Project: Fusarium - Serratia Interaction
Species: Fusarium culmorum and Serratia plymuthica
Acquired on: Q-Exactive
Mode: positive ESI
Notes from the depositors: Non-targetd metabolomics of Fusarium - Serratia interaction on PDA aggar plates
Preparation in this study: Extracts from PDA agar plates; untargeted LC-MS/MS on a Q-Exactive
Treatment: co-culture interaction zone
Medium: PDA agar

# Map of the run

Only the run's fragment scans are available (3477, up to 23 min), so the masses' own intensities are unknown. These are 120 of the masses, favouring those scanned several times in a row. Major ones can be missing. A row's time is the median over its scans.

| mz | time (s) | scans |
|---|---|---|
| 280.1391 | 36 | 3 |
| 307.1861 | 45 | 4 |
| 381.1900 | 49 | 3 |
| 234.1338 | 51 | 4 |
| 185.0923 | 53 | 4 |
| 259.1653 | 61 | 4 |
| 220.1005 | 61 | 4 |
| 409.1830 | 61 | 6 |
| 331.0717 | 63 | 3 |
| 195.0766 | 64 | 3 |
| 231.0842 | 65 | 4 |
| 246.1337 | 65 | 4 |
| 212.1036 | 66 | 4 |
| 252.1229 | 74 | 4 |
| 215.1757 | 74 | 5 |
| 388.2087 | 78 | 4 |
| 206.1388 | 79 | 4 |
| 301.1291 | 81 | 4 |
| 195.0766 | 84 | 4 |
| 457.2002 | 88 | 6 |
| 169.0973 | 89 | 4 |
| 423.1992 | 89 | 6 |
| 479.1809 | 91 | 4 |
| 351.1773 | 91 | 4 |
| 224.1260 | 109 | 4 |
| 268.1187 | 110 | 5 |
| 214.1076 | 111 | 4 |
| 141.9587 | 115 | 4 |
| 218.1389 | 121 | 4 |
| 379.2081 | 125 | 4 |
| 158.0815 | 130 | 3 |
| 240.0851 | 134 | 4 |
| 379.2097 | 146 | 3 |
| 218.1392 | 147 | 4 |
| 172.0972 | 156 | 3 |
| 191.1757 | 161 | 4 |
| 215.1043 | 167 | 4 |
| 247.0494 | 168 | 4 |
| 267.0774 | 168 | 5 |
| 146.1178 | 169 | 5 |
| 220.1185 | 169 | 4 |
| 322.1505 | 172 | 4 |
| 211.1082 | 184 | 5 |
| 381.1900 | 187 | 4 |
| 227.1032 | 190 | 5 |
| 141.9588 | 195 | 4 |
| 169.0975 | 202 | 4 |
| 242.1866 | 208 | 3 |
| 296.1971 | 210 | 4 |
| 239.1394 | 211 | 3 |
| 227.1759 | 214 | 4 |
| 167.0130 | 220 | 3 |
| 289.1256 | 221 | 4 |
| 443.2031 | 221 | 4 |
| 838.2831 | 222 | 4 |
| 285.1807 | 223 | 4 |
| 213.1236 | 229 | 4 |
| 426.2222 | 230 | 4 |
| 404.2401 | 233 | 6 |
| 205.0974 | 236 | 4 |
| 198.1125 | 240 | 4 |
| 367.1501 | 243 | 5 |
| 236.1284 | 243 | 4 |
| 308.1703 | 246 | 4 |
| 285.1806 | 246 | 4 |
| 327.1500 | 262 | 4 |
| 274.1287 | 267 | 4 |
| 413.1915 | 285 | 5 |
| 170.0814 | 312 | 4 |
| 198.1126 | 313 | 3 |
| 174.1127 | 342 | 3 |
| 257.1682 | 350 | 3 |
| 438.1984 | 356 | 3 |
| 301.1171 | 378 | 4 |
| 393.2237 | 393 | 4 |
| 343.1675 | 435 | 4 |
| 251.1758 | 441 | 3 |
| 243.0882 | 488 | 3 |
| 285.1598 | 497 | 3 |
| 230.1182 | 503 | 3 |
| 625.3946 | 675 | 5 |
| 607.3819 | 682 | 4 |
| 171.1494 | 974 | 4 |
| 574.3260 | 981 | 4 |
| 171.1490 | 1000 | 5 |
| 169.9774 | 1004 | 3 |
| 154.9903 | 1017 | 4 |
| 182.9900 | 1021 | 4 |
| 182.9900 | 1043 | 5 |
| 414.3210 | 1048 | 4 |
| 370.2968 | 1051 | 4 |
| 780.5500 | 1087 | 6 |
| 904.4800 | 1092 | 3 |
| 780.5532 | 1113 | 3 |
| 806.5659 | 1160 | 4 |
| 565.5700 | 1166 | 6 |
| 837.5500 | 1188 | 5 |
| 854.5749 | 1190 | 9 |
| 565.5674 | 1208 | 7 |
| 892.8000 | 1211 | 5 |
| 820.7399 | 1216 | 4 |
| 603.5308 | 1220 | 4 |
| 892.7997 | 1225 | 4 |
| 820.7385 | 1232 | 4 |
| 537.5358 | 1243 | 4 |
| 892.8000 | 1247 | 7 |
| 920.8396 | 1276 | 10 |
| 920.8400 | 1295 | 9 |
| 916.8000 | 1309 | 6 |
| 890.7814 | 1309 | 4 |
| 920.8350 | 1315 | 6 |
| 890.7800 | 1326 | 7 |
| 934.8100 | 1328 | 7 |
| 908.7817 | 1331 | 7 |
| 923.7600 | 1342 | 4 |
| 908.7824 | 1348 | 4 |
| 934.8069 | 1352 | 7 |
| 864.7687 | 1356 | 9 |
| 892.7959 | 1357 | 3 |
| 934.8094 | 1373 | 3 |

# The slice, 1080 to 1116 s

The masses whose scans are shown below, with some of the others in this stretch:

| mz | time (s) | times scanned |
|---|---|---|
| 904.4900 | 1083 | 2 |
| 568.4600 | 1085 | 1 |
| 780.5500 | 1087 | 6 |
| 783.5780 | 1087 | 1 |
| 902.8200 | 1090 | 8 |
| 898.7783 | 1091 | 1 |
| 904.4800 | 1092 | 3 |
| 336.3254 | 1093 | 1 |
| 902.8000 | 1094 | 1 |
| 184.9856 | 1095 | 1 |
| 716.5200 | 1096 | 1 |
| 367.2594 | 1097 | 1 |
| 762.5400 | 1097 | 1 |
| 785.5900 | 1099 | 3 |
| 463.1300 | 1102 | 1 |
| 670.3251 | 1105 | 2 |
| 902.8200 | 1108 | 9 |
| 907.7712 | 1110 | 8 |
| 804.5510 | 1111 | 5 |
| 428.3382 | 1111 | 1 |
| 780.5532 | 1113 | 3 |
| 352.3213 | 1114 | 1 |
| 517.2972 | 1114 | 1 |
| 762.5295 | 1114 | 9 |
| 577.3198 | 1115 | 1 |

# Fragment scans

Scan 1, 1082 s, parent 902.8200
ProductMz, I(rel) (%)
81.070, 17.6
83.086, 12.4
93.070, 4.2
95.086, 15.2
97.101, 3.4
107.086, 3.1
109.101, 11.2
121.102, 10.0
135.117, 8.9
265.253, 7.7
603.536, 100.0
[M+NH4]+ of TG 54:3, C57H104O6 (rule-based lipid annotation).
Peaks:
  81.070 = C6H9+
  83.086 = C6H11+
  93.070 = C7H9+
  95.086 = C7H11+
  109.101 = C8H13+
  121.102 = C9H13+
  135.117 = C10H15+
  265.253 = C18H33O+
  603.536 = C39H71O4+

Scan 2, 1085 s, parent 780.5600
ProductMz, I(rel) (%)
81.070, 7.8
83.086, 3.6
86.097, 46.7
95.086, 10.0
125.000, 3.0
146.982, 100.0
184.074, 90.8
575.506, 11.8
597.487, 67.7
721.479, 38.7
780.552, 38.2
Ion formula probably C44H79NO8P+. Likely class: Glycerophospholipids.
Peaks:
  81.070 = C6H9+
  86.097 = C5H12N+
  95.086 = C7H11+
  184.074 = C5H15NO4P+
  721.479 = C41H70O8P+ loss of C3H9N
  780.552 = precursor

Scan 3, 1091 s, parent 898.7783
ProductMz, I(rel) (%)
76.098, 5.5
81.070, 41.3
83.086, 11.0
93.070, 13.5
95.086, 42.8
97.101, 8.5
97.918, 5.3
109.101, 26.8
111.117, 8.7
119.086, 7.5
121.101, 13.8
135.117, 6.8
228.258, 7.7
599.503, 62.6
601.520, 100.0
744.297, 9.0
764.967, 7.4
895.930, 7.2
Ion formula probably C55H105NNaO6+. This ion alone may not settle the call.
Peaks:
  81.070 = C6H9+
  83.086 = C6H11+
  93.070 = C7H9+
  95.086 = C7H11+
  97.101 = C7H13+
  109.101 = C8H13+
  111.117 = C8H15+
  119.086 = C9H11+
  121.101 = C9H13+
  135.117 = C10H15+
  599.503 = C37H68NaO4+

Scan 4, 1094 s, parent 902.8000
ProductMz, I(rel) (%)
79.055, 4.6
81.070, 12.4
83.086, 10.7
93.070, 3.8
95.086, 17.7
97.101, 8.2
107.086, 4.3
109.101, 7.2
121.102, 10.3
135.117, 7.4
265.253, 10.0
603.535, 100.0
Low-mass fragments fit 135.117 C10H15+, 121.102 C9H13+, 109.101 C8H13+, 97.101 C7H13+, 95.086 C7H11+, 83.086 C6H11+, 81.070 C6H9+. No confident formula. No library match.

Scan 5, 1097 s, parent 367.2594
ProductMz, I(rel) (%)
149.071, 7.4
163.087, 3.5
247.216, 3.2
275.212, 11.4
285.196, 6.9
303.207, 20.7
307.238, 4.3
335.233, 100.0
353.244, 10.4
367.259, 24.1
Likely formula C20H34N2O4 ([M+H]+, ion C20H35N2O4+).
Peaks:
  149.071 = C8H9N2O+
  275.212 = C17H27N2O+ loss of C3H8O3
  285.196 = C18H25N2O+
  303.207 = C18H27N2O2+
  307.238 = C18H31N2O2+ loss of C2H4O2
  335.233 = C19H31N2O3+ loss of CH4O
  353.244 = C19H33N2O4+ loss of CH2
  367.259 = precursor

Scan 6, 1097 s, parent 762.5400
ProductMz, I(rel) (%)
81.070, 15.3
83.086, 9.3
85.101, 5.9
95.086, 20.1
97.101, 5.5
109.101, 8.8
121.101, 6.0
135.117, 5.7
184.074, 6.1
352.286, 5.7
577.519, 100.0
Ion formula probably C42H78NNaO7P+. This ion alone may not settle the call.
Peaks:
  81.070 = C6H9+
  83.086 = C6H11+
  85.101 = C6H13+
  95.086 = C7H11+
  97.101 = C7H13+
  109.101 = C8H13+
  121.101 = C9H13+
  135.117 = C10H15+
  352.286 = C21H38NO3+

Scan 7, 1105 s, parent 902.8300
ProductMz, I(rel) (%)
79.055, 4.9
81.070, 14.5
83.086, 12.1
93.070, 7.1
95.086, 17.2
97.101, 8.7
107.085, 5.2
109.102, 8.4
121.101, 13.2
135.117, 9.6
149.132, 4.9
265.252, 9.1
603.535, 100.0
Low-mass fragments fit 135.117 C10H15+, 121.101 C9H13+, 109.102 C8H13+, 107.085 C8H11+, 97.101 C7H13+, 95.086 C7H11+, 93.070 C7H9+, 83.086 C6H11+, 81.070 C6H9+. No confident formula. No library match.

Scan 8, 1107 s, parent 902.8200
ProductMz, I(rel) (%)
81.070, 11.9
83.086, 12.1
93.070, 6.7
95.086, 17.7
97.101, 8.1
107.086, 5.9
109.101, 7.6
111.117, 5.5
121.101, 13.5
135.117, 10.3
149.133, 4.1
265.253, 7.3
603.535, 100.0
triacylglycerol; TG 54:3; C57H104O6; [M+NH4]+.
Peaks:
  81.070 = C6H9+
  83.086 = C6H11+
  93.070 = C7H9+
  95.086 = C7H11+
  97.101 = C7H13+
  107.086 = C8H11+
  109.101 = C8H13+
  111.117 = C8H15+
  121.101 = C9H13+
  135.117 = C10H15+
  149.133 = C11H17+
  265.253 = C18H33O+
  603.535 = C39H71O4+

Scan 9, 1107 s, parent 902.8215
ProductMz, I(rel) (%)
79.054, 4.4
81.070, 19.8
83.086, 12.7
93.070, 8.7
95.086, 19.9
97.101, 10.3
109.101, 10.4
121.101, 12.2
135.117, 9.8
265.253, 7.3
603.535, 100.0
[M+NH4]+ of TG 54:3, C57H104O6 (rule-based lipid annotation).
Peaks:
  79.054 = C6H7+
  81.070 = C6H9+
  83.086 = C6H11+
  93.070 = C7H9+
  95.086 = C7H11+
  97.101 = C7H13+
  109.101 = C8H13+
  121.101 = C9H13+
  135.117 = C10H15+
  265.253 = C18H33O+
  603.535 = C39H71O4+

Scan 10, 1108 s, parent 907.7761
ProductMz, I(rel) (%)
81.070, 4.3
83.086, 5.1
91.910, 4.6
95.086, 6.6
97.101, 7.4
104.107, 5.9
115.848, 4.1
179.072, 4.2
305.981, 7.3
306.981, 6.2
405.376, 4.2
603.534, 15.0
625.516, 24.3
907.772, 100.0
Ion formula probably C57H104NaO6+.
Peaks:
  81.070 = C6H9+
  83.086 = C6H11+
  95.086 = C7H11+
  97.101 = C7H13+
  625.516 = C39H70NaO4+
  907.772 = precursor

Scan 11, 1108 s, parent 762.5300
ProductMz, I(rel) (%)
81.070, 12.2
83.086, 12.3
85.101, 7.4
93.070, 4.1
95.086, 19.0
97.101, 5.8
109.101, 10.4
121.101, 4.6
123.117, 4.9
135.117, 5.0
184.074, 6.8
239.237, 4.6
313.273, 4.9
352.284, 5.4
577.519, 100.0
[M+H]+ of PS 34:1, C40H76NO10P (rule-based lipid annotation).
Peaks:
  81.070 = C6H9+
  83.086 = C6H11+
  85.101 = C6H13+
  93.070 = C7H9+
  95.086 = C7H11+
  97.101 = C7H13+
  109.101 = C8H13+
  121.101 = C9H13+
  123.117 = C9H15+
  135.117 = C10H15+
  239.237 = C16H31O+
  313.273 = C19H37O3+
  352.284 = C21H38NO3+
  577.519 = C37H69O4+ loss of C3H8NO6P

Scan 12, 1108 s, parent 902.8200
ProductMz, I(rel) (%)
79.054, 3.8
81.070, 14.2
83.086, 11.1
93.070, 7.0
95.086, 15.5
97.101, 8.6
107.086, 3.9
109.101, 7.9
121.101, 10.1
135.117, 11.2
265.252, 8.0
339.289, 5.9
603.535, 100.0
Level 3: TG 54:3 | C57H104O6 | [M+NH4]+.
Peaks:
  81.070 = C6H9+
  83.086 = C6H11+
  93.070 = C7H9+
  95.086 = C7H11+
  97.101 = C7H13+
  109.101 = C8H13+
  121.101 = C9H13+
  135.117 = C10H15+
  265.252 = C18H33O+
  339.289 = C21H39O3+
  603.535 = C39H71O4+

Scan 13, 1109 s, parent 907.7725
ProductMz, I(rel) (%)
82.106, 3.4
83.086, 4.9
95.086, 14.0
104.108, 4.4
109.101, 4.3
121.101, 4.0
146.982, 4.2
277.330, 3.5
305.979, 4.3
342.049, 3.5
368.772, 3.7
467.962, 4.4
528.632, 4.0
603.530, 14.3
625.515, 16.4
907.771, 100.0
Ion formula probably C57H104NaO6+.
Peaks:
  83.086 = C6H11+
  95.086 = C7H11+
  109.101 = C8H13+
  121.101 = C9H13+
  603.530 = C37H72NaO4+
  625.515 = C39H70NaO4+
  907.771 = precursor

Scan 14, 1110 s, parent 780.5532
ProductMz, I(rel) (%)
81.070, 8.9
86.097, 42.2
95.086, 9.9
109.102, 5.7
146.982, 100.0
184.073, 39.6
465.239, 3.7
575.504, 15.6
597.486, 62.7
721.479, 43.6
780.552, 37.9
Likely formula C42H80NO8P ([M+Na]+, ion C42H80NNaO8P+). Likely class: Glycerophospholipids.
Peaks:
  81.070 = C6H9+
  86.097 = C5H12N+
  95.086 = C7H11+
  109.102 = C8H13+
  146.982 = C2H5NaO4P+
  721.479 = C39H71NaO8P+ loss of C3H9N
  780.552 = precursor

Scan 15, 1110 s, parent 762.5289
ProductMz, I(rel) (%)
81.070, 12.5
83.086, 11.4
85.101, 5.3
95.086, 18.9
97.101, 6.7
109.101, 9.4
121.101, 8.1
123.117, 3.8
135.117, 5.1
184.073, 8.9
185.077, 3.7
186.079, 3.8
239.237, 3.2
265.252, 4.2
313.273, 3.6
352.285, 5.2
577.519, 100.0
Level 3: PS 34:1 | C40H76NO10P | [M+H]+.
Peaks:
  81.070 = C6H9+
  83.086 = C6H11+
  85.101 = C6H13+
  95.086 = C7H11+
  97.101 = C7H13+
  109.101 = C8H13+
  121.101 = C9H13+
  135.117 = C10H15+
  265.252 = C18H33O+
  352.285 = C21H38NO3+
  577.519 = C37H69O4+ loss of C3H8NO6P

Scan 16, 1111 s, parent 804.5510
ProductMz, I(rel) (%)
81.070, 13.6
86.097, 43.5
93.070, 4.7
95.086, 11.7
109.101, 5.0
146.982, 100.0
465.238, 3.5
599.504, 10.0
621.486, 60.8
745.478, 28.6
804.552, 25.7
Composition C44H80NNaO8P+; not identified further.
Peaks:
  81.070 = C6H9+
  86.097 = C5H12N+
  93.070 = C7H9+
  95.086 = C7H11+
  109.101 = C8H13+
  146.982 = C2H5NaO4P+
  745.478 = C41H71NaO8P+ loss of C3H9N
  804.552 = precursor

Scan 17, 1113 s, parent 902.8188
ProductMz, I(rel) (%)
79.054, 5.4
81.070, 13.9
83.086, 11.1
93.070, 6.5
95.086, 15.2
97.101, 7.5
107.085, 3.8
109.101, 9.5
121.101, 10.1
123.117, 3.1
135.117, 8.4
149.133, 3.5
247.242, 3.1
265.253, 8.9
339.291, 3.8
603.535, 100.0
[M+NH4]+ of TG 54:3, C57H104O6 (rule-based lipid annotation). Only the total of carbons and double bonds is known.
Peaks:
  79.054 = C6H7+
  81.070 = C6H9+
  83.086 = C6H11+
  93.070 = C7H9+
  95.086 = C7H11+
  97.101 = C7H13+
  109.101 = C8H13+
  121.101 = C9H13+
  135.117 = C10H15+
  265.253 = C18H33O+
  603.535 = C39H71O4+

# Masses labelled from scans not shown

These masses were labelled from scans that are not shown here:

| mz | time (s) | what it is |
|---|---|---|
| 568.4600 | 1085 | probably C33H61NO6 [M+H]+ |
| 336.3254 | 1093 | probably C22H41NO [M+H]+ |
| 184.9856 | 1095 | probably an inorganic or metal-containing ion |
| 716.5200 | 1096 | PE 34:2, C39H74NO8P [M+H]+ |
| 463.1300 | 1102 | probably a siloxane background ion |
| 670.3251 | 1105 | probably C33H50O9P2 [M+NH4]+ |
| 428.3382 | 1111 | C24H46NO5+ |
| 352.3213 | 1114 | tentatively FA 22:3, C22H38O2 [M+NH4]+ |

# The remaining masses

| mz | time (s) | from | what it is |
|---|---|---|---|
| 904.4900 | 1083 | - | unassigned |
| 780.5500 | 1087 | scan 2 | tentatively C44H79NO8P+ |
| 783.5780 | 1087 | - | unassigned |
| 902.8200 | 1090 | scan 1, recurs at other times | TG 54:3, C57H104O6 [M+NH4]+ (perhaps background, or a peak's tail) |
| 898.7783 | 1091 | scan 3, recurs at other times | tentatively C55H105NNaO6+ (perhaps background, or a peak's tail) |
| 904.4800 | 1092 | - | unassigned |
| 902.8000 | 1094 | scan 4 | unassigned |
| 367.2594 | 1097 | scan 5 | probably C20H34N2O4 [M+H]+ |
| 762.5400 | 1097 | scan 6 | tentatively C42H78NNaO7P+ |
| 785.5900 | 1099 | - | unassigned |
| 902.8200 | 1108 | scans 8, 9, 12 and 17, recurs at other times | TG 54:3, C57H104O6 [M+NH4]+ (perhaps background, or a peak's tail) |
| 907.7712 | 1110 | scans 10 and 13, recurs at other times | tentatively C57H104NaO6+ (perhaps background, or a peak's tail) |
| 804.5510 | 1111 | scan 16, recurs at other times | C44H80NNaO8P+ (perhaps background, or a peak's tail) |
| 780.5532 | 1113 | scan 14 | probably C42H80NO8P [M+Na]+ |
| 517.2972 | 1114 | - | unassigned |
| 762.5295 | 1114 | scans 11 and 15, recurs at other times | PS 34:1, C40H76NO10P [M+H]+ (perhaps background, or a peak's tail) |
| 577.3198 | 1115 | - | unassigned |